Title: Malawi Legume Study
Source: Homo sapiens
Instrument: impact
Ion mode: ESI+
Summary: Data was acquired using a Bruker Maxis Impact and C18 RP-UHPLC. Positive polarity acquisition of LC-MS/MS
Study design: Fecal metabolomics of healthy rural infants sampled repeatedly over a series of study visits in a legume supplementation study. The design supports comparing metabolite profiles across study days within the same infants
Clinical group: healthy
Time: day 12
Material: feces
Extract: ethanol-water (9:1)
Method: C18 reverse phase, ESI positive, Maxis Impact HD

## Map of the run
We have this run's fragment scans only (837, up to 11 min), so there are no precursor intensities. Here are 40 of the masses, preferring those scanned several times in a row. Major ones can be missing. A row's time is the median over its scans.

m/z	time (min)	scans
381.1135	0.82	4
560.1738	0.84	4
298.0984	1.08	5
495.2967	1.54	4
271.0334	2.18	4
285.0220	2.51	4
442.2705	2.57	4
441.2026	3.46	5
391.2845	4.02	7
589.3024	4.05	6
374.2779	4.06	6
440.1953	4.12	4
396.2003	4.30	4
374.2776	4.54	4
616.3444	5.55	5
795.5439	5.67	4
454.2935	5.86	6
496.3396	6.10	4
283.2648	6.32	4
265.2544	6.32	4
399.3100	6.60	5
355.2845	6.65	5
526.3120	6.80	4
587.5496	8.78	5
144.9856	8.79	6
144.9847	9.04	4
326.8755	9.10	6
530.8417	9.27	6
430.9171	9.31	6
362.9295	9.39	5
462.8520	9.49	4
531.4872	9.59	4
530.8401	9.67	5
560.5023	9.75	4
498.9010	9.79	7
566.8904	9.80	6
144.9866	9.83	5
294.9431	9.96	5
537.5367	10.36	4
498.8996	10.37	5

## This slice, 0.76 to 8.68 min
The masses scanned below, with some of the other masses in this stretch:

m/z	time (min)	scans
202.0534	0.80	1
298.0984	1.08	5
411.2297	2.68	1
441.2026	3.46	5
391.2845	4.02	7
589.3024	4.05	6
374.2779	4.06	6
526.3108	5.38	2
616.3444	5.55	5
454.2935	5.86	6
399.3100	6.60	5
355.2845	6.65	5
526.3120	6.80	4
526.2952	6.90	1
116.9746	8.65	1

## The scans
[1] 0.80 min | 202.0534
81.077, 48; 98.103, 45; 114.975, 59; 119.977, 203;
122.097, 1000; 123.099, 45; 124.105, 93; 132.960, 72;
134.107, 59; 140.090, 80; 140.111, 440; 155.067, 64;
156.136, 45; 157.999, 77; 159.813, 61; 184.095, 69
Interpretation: Mass differences fit SO3 to 122.097.

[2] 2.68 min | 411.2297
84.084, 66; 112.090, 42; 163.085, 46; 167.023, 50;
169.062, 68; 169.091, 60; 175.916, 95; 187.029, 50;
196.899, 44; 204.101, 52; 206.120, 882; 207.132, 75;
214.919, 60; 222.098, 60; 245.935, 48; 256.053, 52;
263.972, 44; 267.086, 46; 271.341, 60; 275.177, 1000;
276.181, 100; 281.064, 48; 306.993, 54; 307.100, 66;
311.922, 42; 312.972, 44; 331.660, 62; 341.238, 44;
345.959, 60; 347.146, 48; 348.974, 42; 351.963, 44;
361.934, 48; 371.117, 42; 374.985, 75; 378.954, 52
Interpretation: Best ion formula, uncertain: C24H31N2O4+.
Fragment ions:
275.177: C16H23N2O2+
204.101: C12H14NO2+
169.062: C7H9N2O3+

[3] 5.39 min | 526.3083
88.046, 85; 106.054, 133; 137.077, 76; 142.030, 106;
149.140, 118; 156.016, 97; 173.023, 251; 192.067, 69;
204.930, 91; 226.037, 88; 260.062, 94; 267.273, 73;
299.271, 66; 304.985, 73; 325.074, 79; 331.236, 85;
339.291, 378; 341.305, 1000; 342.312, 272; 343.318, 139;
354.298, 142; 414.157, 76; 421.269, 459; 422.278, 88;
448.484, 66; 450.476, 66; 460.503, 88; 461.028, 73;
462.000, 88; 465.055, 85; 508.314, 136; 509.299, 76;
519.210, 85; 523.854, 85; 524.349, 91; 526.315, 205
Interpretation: Unassigned.

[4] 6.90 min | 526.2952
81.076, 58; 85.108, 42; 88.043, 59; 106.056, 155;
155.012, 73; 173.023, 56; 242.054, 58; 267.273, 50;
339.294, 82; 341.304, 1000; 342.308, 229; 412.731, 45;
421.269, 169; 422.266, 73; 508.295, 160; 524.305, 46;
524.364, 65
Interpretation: Best ion formula, uncertain: C27H45NO7P+. This spectrum alone may not be enough to confirm it.
Fragment ions:
421.269: C21H42O6P+
341.304: C21H41O3+

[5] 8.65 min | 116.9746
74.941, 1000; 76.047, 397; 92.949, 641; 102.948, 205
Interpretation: Reads as inorganic or metal-containing ion. A better scan would help confirm this.

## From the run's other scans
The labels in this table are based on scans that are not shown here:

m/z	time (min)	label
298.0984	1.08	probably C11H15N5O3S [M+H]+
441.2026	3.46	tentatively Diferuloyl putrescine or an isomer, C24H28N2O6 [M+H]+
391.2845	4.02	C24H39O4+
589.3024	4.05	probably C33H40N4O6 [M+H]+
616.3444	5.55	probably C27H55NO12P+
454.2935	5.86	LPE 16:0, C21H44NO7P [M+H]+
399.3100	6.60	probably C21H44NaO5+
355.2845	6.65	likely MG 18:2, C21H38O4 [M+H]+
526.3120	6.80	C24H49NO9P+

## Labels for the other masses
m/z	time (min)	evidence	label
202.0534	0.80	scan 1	unlabelled
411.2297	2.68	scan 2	tentatively C24H31N2O4+
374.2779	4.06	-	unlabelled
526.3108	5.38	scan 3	unlabelled
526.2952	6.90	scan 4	tentatively C27H45NO7P+
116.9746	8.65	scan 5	probably an inorganic or metal-containing ion